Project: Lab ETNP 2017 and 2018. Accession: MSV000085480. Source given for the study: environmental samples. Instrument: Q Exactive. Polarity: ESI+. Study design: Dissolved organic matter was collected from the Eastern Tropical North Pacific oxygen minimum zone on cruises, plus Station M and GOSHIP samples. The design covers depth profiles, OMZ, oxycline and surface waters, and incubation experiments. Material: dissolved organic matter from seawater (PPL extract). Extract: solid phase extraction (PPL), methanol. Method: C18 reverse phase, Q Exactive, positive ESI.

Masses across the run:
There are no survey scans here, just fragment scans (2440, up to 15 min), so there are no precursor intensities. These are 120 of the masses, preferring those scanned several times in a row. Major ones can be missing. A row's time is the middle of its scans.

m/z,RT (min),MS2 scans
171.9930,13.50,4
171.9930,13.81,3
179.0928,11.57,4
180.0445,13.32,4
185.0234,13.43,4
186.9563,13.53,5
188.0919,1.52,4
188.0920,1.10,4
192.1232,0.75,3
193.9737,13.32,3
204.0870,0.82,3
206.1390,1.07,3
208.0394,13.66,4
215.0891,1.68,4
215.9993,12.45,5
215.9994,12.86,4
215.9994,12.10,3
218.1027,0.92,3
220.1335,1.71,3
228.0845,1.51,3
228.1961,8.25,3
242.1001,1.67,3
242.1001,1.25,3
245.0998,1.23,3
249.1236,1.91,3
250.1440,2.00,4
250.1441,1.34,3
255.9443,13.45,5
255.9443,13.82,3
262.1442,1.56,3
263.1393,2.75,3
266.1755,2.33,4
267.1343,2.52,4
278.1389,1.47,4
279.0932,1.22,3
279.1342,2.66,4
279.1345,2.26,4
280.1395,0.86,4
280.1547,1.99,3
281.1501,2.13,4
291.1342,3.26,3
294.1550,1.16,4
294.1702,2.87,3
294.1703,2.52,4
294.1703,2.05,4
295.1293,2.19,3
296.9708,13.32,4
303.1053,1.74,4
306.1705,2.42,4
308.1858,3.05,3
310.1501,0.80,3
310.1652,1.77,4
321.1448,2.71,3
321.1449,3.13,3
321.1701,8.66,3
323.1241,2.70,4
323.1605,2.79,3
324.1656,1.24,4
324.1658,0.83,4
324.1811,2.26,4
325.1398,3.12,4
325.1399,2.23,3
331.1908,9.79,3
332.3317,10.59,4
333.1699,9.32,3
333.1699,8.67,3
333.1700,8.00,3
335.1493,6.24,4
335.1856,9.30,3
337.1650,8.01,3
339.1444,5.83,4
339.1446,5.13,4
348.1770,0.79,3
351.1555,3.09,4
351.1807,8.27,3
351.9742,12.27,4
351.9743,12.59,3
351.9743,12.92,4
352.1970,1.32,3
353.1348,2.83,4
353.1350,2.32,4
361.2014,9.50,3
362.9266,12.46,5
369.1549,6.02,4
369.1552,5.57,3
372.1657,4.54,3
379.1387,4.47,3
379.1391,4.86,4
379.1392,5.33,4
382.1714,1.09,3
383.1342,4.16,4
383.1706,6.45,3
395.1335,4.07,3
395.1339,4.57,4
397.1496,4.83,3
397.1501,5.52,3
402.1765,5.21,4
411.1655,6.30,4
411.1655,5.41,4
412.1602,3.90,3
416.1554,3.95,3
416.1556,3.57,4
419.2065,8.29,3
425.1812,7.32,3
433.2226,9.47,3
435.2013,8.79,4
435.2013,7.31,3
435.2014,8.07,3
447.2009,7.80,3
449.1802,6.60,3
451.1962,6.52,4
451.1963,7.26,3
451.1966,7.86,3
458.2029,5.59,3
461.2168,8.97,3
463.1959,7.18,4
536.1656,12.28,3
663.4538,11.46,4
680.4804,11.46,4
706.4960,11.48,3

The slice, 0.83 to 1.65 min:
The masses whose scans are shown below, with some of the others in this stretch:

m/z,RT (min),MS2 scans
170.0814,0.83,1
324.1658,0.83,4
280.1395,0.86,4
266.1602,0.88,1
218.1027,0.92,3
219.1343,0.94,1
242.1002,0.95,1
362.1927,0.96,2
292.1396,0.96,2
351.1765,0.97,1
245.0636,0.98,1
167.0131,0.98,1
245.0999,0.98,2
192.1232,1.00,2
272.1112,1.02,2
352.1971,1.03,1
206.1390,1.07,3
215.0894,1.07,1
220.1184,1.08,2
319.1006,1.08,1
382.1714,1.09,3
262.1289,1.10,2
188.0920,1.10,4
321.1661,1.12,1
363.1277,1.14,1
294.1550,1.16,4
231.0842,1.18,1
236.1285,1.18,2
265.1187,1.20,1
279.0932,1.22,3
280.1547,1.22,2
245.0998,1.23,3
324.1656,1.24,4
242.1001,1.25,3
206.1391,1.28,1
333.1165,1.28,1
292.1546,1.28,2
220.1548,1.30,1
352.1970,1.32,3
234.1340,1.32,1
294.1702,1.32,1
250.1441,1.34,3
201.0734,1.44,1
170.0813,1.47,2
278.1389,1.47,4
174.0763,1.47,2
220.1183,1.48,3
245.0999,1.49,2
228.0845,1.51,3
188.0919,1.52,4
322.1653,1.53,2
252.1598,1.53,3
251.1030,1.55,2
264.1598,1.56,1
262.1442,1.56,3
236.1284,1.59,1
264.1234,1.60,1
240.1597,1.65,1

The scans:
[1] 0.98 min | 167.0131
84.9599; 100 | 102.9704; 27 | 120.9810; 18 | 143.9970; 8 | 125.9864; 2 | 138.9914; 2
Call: Reads as inorganic or metal-containing ion. Estimated probability 0.80.

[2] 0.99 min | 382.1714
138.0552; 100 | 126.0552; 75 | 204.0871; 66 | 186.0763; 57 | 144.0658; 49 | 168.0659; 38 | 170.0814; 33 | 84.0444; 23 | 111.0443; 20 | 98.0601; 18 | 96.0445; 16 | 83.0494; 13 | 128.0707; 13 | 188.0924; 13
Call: [M+H]+ of C15H27NO10; a weak lead is alpha-Fucp-(1->3)-GlcpNAcOMe, COC1OC(CO)C(O)C(OC2OC(C)C(O)C(O)C2O)C1NC(C)=O or something close to it. Estimated probability 0.50.
Fragment ions: 204.0871 C8H14NO5+ | 188.0924 C8H14NO4+ | 186.0763 C8H12NO4+ | 170.0814 C8H12NO3+ | 168.0659 C8H10NO3+ | 144.0658 C6H10NO3+ | 138.0552 C7H8NO2+ | 128.0707 C6H10NO2+ | 126.0552 C6H8NO2+ | 111.0443 C6H7O2+ | 98.0601 C5H8NO+ | 96.0445 C5H6NO+ | 84.0444 C4H6NO+ | 83.0494 C5H7O+

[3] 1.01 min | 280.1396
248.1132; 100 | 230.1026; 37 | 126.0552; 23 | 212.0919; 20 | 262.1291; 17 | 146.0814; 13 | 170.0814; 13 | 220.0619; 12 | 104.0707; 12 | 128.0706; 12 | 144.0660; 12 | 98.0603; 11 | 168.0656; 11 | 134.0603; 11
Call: Ion C11H22NO7+, likely [M+H]+ of C11H21NO7; structure open. Estimated probability 0.92.
Fragment ions: 262.1291 C11H20NO6+ | 248.1132 C10H18NO6+ | 230.1026 C10H16NO5+ | 212.0919 C10H14NO4+ | 170.0814 C8H12NO3+ | 168.0656 C8H10NO3+ | 146.0814 C6H12NO3+ | 144.0660 C6H10NO3+ | 134.0603 C8H8NO+ | 128.0706 C6H10NO2+ | 126.0552 C6H8NO2+ | 104.0707 C4H10NO2+ | 98.0603 C5H8NO+

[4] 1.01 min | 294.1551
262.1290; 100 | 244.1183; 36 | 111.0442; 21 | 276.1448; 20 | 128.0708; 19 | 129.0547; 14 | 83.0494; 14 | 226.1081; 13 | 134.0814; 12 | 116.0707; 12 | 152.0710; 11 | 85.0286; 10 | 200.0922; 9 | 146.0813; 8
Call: Ion C12H24NO7+, likely [M+H]+ of C12H23NO7; structure open. Estimated probability 0.99.
Fragment ions: 276.1448 C12H22NO6+ | 262.1290 C11H20NO6+ | 244.1183 C11H18NO5+ | 226.1081 C11H16NO4+ | 200.0922 C9H14NO4+ | 152.0710 C8H10NO2+ | 146.0813 C6H12NO3+ | 134.0814 C5H12NO3+ | 129.0547 C6H9O3+ | 128.0708 C6H10NO2+ | 116.0707 C5H10NO2+ | 111.0442 C6H7O2+ | 85.0286 C4H5O2+ | 83.0494 C5H7O+

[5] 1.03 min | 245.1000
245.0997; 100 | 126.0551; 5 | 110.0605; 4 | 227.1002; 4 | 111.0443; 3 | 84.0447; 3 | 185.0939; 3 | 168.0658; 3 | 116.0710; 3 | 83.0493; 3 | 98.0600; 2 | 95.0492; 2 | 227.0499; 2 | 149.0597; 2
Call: Small ions: 168.0658 C8H10NO3+, 126.0551 C6H8NO2+, 116.0710 C5H10NO2+, 110.0605 C6H8NO+, 98.0600 C5H8NO+, 95.0492 C6H7O+, 84.0447 C4H6NO+, 83.0493 C5H7O+. Often a marker: 84.0447 (glutamate or glutamine fragment); isomers are possible.

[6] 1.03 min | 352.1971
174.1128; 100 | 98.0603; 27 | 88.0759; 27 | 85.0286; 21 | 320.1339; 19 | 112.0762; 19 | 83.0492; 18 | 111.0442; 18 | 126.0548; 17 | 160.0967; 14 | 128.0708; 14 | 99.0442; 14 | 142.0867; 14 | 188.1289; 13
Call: Ion formula C15H30NO8+; adduct and structure open. Estimated probability 1.00. Likely class: Organooxygen compounds.
Fragment ions: 188.1289 C9H18NO3+ | 174.1128 C8H16NO3+ | 160.0967 C7H14NO3+ | 142.0867 C7H12NO2+ | 128.0708 C6H10NO2+ | 126.0548 C6H8NO2+ | 112.0762 C6H10NO+ | 111.0442 C6H7O2+ | 99.0442 C5H7O2+ | 98.0603 C5H8NO+ | 88.0759 C4H10NO+ | 85.0286 C4H5O2+ | 83.0492 C5H7O+

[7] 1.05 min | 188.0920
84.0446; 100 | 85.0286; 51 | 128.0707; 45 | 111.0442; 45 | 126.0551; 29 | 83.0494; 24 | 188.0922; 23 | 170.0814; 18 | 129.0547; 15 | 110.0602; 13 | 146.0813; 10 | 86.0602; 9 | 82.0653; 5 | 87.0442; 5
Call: Ion formula C8H14NO4+; adduct and structure open. May be an in-source fragment. Estimated probability 1.00.
Fragment ions: 188.0922 precursor | 170.0814 C8H12NO3+ | 146.0813 C6H12NO3+ | 129.0547 C6H9O3+ | 128.0707 C6H10NO2+ | 126.0551 C6H8NO2+ | 111.0442 C6H7O2+ | 110.0602 C6H8NO+ | 87.0442 C4H7O2+ | 86.0602 C4H8NO+ | 85.0286 C4H5O2+ | 84.0446 C4H6NO+ | 83.0494 C5H7O+ | 82.0653 C5H8N+

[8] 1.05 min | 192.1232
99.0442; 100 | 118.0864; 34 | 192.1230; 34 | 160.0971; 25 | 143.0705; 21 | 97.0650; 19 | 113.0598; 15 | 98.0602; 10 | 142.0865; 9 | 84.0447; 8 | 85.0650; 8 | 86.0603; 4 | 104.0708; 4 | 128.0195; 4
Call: Ion formula C8H18NO4+; adduct and structure open. Estimated probability 1.00.
Fragment ions: 192.1230 precursor | 160.0971 C7H14NO3+ | 143.0705 C7H11O3+ | 142.0865 C7H12NO2+ | 118.0864 C5H12NO2+ | 113.0598 C6H9O2+ | 104.0708 C4H10NO2+ | 99.0442 C5H7O2+ | 98.0602 C5H8NO+ | 97.0650 C6H9O+ | 86.0603 C4H8NO+ | 85.0650 C5H9O+ | 84.0447 C4H6NO+

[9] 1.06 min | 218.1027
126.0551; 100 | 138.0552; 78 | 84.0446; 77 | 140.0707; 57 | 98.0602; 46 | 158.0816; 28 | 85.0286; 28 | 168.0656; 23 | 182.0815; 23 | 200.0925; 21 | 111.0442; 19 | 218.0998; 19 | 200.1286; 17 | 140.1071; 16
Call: Ion formula C9H16NO5+; adduct and structure open. Estimated probability 1.00.
Fragment ions: 200.0925 C9H14NO4+ | 182.0815 C9H12NO3+ | 168.0656 C8H10NO3+ | 158.0816 C7H12NO3+ | 140.1071 C8H14NO+ | 140.0707 C7H10NO2+ | 138.0552 C7H8NO2+ | 126.0551 C6H8NO2+ | 111.0442 C6H7O2+ | 98.0602 C5H8NO+ | 85.0286 C4H5O2+ | 84.0446 C4H6NO+

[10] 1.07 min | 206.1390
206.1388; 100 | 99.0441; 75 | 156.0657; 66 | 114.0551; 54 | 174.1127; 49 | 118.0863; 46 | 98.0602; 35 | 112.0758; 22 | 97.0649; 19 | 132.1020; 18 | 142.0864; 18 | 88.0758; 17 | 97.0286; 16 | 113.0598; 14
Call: Ion formula C9H20NO4+; adduct and structure open. Estimated probability 0.94.
Fragment ions: 206.1388 precursor | 174.1127 C8H16NO3+ | 142.0864 C7H12NO2+ | 132.1020 C6H14NO2+ | 118.0863 C5H12NO2+ | 113.0598 C6H9O2+ | 112.0758 C6H10NO+ | 99.0441 C5H7O2+ | 98.0602 C5H8NO+ | 97.0649 C6H9O+ | 97.0286 C5H5O2+ | 88.0758 C4H10NO+

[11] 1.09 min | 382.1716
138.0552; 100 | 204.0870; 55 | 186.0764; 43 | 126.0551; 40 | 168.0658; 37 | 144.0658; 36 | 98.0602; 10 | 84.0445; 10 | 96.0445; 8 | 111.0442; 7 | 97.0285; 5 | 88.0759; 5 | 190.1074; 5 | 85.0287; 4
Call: Ion C15H28NO10+, likely [M+H]+ of C15H27NO10; structure open. Estimated probability 0.99. Likely class: Organooxygen compounds.
Fragment ions: 204.0870 C8H14NO5+ | 190.1074 C8H16NO4+ | 186.0764 C8H12NO4+ | 168.0658 C8H10NO3+ | 144.0658 C6H10NO3+ | 138.0552 C7H8NO2+ | 126.0551 C6H8NO2+ | 111.0442 C6H7O2+ | 98.0602 C5H8NO+ | 97.0285 C5H5O2+ | 96.0445 C5H6NO+ | 88.0759 C4H10NO+ | 85.0287 C4H5O2+ | 84.0445 C4H6NO+

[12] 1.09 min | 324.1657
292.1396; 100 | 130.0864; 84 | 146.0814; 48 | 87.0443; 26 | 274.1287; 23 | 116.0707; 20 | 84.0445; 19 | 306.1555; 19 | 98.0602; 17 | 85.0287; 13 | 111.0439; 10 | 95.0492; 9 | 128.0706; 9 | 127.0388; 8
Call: Ion formula C13H26NO8+; adduct and structure open. Estimated probability 1.00.
Fragment ions: 306.1555 C13H24NO7+ | 292.1396 C12H22NO7+ | 274.1287 C12H20NO6+ | 146.0814 C6H12NO3+ | 130.0864 C6H12NO2+ | 128.0706 C6H10NO2+ | 127.0388 C6H7O3+ | 116.0707 C5H10NO2+ | 111.0439 C6H7O2+ | 98.0602 C5H8NO+ | 95.0492 C6H7O+ | 87.0443 C4H7O2+ | 85.0287 C4H5O2+ | 84.0445 C4H6NO+

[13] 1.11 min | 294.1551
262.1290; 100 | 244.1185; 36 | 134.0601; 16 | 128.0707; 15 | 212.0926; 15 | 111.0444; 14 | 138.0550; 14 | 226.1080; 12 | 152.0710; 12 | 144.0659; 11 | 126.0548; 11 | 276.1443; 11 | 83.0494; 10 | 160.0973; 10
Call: Ion C12H24NO7+, likely [M+H]+ of C12H23NO7; structure open. Estimated probability 0.97.
Fragment ions: 276.1443 C12H22NO6+ | 262.1290 C11H20NO6+ | 244.1185 C11H18NO5+ | 226.1080 C11H16NO4+ | 212.0926 C10H14NO4+ | 160.0973 C7H14NO3+ | 152.0710 C8H10NO2+ | 144.0659 C6H10NO3+ | 138.0550 C7H8NO2+ | 134.0601 C8H8NO+ | 128.0707 C6H10NO2+ | 126.0548 C6H8NO2+ | 111.0444 C6H7O2+ | 83.0494 C5H7O+

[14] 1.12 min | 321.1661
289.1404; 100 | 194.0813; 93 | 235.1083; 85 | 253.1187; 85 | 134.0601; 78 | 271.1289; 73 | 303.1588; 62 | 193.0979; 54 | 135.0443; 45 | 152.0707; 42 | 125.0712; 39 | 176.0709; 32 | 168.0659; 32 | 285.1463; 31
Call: Ion C13H25N2O7+, likely [M+H]+ of C13H24N2O7; structure open. Estimated probability 0.88.
Fragment ions: 289.1404 C12H21N2O6+ | 271.1289 C12H19N2O5+ | 253.1187 C12H17N2O4+ | 235.1083 C12H15N2O3+ | 194.0813 C10H12NO3+ | 193.0979 C10H13N2O2+ | 176.0709 C10H10NO2+ | 168.0659 C8H10NO3+ | 152.0707 C8H10NO2+ | 135.0443 C8H7O2+ | 134.0601 C8H8NO+ | 125.0712 C6H9N2O+

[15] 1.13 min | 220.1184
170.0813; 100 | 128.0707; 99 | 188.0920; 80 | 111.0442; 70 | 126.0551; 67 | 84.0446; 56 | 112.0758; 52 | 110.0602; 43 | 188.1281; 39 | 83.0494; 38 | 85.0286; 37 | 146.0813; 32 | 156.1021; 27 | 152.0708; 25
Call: Ion C9H18NO5+, likely [M+H]+ of C9H17NO5; structure open. Estimated probability 0.97.
Fragment ions: 188.0920 C8H14NO4+ | 170.0813 C8H12NO3+ | 156.1021 C8H14NO2+ | 152.0708 C8H10NO2+ | 146.0813 C6H12NO3+ | 128.0707 C6H10NO2+ | 126.0551 C6H8NO2+ | 112.0758 C6H10NO+ | 111.0442 C6H7O2+ | 110.0602 C6H8NO+ | 85.0286 C4H5O2+ | 84.0446 C4H6NO+ | 83.0494 C5H7O+

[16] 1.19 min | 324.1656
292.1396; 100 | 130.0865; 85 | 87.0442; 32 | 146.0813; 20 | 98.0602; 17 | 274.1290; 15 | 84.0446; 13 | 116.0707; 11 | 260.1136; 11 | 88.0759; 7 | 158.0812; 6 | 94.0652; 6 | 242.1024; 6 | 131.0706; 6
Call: Ion formula C13H26NO8+; adduct and structure open. Estimated probability 1.00.
Fragment ions: 292.1396 C12H22NO7+ | 274.1290 C12H20NO6+ | 260.1136 C11H18NO6+ | 242.1024 C11H16NO5+ | 158.0812 C7H12NO3+ | 146.0813 C6H12NO3+ | 131.0706 C6H11O3+ | 130.0865 C6H12NO2+ | 116.0707 C5H10NO2+ | 98.0602 C5H8NO+ | 94.0652 C6H8N+ | 88.0759 C4H10NO+ | 87.0442 C4H7O2+ | 84.0446 C4H6NO+

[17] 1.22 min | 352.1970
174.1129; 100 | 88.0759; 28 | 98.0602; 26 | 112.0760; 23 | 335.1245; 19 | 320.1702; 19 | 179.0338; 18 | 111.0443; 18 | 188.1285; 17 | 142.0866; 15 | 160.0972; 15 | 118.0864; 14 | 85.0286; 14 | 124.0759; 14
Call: Ion C15H30NO8+, likely [M+H]+ of C15H29NO8; structure open. Estimated probability 0.96.
Fragment ions: 320.1702 C14H26NO7+ | 188.1285 C9H18NO3+ | 179.0338 C9H7O4+ | 174.1129 C8H16NO3+ | 160.0972 C7H14NO3+ | 142.0866 C7H12NO2+ | 124.0759 C7H10NO+ | 118.0864 C5H12NO2+ | 112.0760 C6H10NO+ | 111.0443 C6H7O2+ | 98.0602 C5H8NO+ | 88.0759 C4H10NO+ | 85.0286 C4H5O2+

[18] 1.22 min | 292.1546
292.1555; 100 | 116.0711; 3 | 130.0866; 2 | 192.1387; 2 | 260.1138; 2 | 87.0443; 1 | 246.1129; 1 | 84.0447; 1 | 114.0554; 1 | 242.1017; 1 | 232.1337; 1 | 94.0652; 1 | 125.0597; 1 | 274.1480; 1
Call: Tentative composition C16H22NO4+. Estimated probability 0.72.
Fragment ions: 292.1555 precursor | 246.1129 C14H16NO3+ | 232.1337 C14H18NO2+ | 192.1387 C12H18NO+ | 130.0866 C6H12NO2+ | 125.0597 C7H9O2+ | 116.0711 C5H10NO2+ | 114.0554 C5H8NO2+ | 94.0652 C6H8N+ | 87.0443 C4H7O2+ | 84.0447 C4H6NO+

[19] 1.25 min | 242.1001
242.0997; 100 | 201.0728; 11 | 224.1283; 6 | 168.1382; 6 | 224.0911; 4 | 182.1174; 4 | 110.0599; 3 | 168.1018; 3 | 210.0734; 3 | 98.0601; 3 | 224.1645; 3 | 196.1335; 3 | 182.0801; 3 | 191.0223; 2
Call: Tentative composition C9H17NNaO5+.

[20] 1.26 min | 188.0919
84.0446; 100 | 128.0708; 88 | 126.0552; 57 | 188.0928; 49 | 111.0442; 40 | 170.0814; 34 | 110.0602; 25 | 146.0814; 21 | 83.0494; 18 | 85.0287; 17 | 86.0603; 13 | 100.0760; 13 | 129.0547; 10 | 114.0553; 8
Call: Ion formula C8H14NO4+; adduct and structure open. Estimated probability 1.00. Likely class: Organooxygen compounds.
Fragment ions: 188.0928 precursor | 170.0814 C8H12NO3+ | 146.0814 C6H12NO3+ | 129.0547 C6H9O3+ | 128.0708 C6H10NO2+ | 126.0552 C6H8NO2+ | 114.0553 C5H8NO2+ | 111.0442 C6H7O2+ | 110.0602 C6H8NO+ | 100.0760 C5H10NO+ | 86.0603 C4H8NO+ | 85.0287 C4H5O2+ | 84.0446 C4H6NO+ | 83.0494 C5H7O+

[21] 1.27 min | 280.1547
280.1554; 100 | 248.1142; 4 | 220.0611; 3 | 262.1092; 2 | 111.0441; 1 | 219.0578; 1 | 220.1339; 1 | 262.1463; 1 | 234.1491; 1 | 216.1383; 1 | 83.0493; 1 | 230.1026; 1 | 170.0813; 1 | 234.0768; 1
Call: Ion formula C15H22NO4+; adduct and structure open. A better scan would help confirm this. Estimated probability 0.91.
Fragment ions: 280.1554 precursor | 234.1491 C14H20NO2+ | 220.1339 C13H18NO2+ | 216.1383 C14H18NO+ | 170.0813 C8H12NO3+ | 111.0441 C6H7O2+ | 83.0493 C5H7O+

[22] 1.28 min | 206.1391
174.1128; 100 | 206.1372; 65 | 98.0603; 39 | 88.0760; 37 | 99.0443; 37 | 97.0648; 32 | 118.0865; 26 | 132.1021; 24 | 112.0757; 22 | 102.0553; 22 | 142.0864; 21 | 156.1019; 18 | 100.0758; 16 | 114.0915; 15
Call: Ion C9H20NO4+, likely [M+H]+ of C9H19NO4; structure open. Estimated probability 0.88.
Fragment ions: 206.1372 precursor | 174.1128 C8H16NO3+ | 156.1019 C8H14NO2+ | 142.0864 C7H12NO2+ | 132.1021 C6H14NO2+ | 118.0865 C5H12NO2+ | 114.0915 C6H12NO+ | 112.0757 C6H10NO+ | 102.0553 C4H8NO2+ | 100.0758 C5H10NO+ | 99.0443 C5H7O2+ | 98.0603 C5H8NO+ | 97.0648 C6H9O+ | 88.0760 C4H10NO+

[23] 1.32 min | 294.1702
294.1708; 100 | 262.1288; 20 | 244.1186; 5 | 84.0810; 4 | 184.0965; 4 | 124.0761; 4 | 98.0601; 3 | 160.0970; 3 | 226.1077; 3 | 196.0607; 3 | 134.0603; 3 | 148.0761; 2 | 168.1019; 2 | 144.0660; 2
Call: Tentative composition C16H24NO4+. A better scan would help confirm this. Estimated probability 0.74.
Fragment ions: 294.1708 precursor | 226.1077 C11H16NO4+ | 196.0607 C9H10NO4+ | 184.0965 C9H14NO3+ | 168.1019 C9H14NO2+ | 160.0970 C7H14NO3+ | 148.0761 C9H10NO+ | 144.0660 C6H10NO3+ | 134.0603 C8H8NO+ | 124.0761 C7H10NO+ | 98.0601 C5H8NO+ | 84.0810 C5H10N+

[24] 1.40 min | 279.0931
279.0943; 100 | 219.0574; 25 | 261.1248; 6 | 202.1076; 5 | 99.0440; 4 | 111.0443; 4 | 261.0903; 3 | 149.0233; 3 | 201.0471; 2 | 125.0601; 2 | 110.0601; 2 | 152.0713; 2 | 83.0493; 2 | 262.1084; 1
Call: Tentative composition C18H16OP+.

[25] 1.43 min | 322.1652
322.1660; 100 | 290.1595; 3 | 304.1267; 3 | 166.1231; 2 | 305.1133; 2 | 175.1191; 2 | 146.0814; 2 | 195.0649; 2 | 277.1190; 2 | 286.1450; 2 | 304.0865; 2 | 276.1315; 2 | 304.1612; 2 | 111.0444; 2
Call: Tentative composition C17H24NO5+. Estimated probability 0.66.
Fragment ions: 322.1660 precursor | 286.1450 C17H20NO3+ | 195.0649 C10H11O4+ | 166.1231 C10H16NO+ | 146.0814 C6H12NO3+ | 111.0444 C6H7O2+

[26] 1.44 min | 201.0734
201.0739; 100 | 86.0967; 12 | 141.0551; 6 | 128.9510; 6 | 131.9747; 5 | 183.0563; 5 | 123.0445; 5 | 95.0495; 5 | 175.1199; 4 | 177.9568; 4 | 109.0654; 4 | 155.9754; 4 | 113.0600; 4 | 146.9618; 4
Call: Unassigned.

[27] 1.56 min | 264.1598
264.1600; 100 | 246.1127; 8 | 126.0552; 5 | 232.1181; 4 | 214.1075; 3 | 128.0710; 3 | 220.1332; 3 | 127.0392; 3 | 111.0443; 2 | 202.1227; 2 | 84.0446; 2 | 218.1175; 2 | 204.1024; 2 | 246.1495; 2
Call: Tentative composition C15H22NO3+. Estimated probability 0.75.
Fragment ions: 264.1600 precursor | 246.1495 C15H20NO2+ | 220.1332 C13H18NO2+ | 218.1175 C13H16NO2+ | 204.1024 C12H14NO2+ | 202.1227 C13H16NO+ | 128.0710 C6H10NO2+ | 127.0392 C6H7O3+ | 126.0552 C6H8NO2+ | 111.0443 C6H7O2+ | 84.0446 C4H6NO+

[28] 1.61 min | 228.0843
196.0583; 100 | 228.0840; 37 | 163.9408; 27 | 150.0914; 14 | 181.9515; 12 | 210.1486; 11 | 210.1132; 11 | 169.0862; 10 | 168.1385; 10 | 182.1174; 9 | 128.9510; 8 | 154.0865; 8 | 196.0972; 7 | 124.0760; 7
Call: Ion C8H15NNaO5+, likely [M+Na]+ of C8H15NO5; structure open. Estimated probability 0.78.
Fragment ions: 228.0840 precursor | 196.0583 C7H11NNaO4+ | 154.0865 C8H12NO2+ | 124.0760 C7H10NO+

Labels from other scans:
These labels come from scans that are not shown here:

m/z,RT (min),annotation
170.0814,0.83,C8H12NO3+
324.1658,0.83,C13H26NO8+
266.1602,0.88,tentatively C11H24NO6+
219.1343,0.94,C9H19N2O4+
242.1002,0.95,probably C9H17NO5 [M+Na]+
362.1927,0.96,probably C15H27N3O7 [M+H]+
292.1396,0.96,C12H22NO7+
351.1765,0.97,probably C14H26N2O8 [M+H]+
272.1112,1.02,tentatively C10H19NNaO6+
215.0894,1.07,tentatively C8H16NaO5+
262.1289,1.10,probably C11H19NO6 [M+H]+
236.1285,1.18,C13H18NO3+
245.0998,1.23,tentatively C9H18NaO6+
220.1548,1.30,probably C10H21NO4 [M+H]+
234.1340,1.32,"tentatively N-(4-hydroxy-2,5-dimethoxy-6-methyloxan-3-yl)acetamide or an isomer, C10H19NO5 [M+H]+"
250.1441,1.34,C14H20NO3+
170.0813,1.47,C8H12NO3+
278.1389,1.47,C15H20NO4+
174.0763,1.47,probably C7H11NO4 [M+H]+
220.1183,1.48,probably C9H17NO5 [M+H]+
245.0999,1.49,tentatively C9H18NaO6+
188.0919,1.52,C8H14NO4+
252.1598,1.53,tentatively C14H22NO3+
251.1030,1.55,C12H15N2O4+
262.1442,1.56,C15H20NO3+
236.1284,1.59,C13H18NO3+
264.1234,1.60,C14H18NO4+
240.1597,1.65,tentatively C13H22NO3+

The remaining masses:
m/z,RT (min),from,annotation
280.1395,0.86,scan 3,probably C11H21NO7 [M+H]+
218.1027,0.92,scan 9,C9H16NO5+
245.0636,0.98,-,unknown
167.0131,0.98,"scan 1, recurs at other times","probably an inorganic or metal-containing ion (perhaps background, or a peak's tail)"
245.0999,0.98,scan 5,unknown
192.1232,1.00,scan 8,C8H18NO4+
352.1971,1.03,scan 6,C15H30NO8+
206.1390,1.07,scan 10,C9H20NO4+
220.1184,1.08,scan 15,probably C9H17NO5 [M+H]+
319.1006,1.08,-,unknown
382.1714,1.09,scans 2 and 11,"tentatively alpha-Fucp-(1->3)-GlcpNAcOMe or an isomer, C15H27NO10 [M+H]+"
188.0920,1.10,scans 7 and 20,C8H14NO4+
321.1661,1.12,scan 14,probably C13H24N2O7 [M+H]+
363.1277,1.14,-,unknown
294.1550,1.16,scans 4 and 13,probably C12H23NO7 [M+H]+
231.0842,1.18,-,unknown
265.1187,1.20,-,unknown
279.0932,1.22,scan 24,tentatively C18H16OP+
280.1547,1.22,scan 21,probably C15H22NO4+
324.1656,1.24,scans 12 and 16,C13H26NO8+
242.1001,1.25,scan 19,tentatively C9H17NNaO5+
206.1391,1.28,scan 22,probably C9H19NO4 [M+H]+
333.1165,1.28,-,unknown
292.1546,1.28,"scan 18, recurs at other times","tentatively C16H22NO4+ (perhaps background, or a peak's tail)"
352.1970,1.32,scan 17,probably C15H29NO8 [M+H]+
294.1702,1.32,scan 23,tentatively C16H24NO4+
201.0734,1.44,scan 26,unknown
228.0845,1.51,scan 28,probably C8H15NO5 [M+Na]+
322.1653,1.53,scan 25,tentatively C17H24NO5+
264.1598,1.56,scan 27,tentatively C15H22NO3+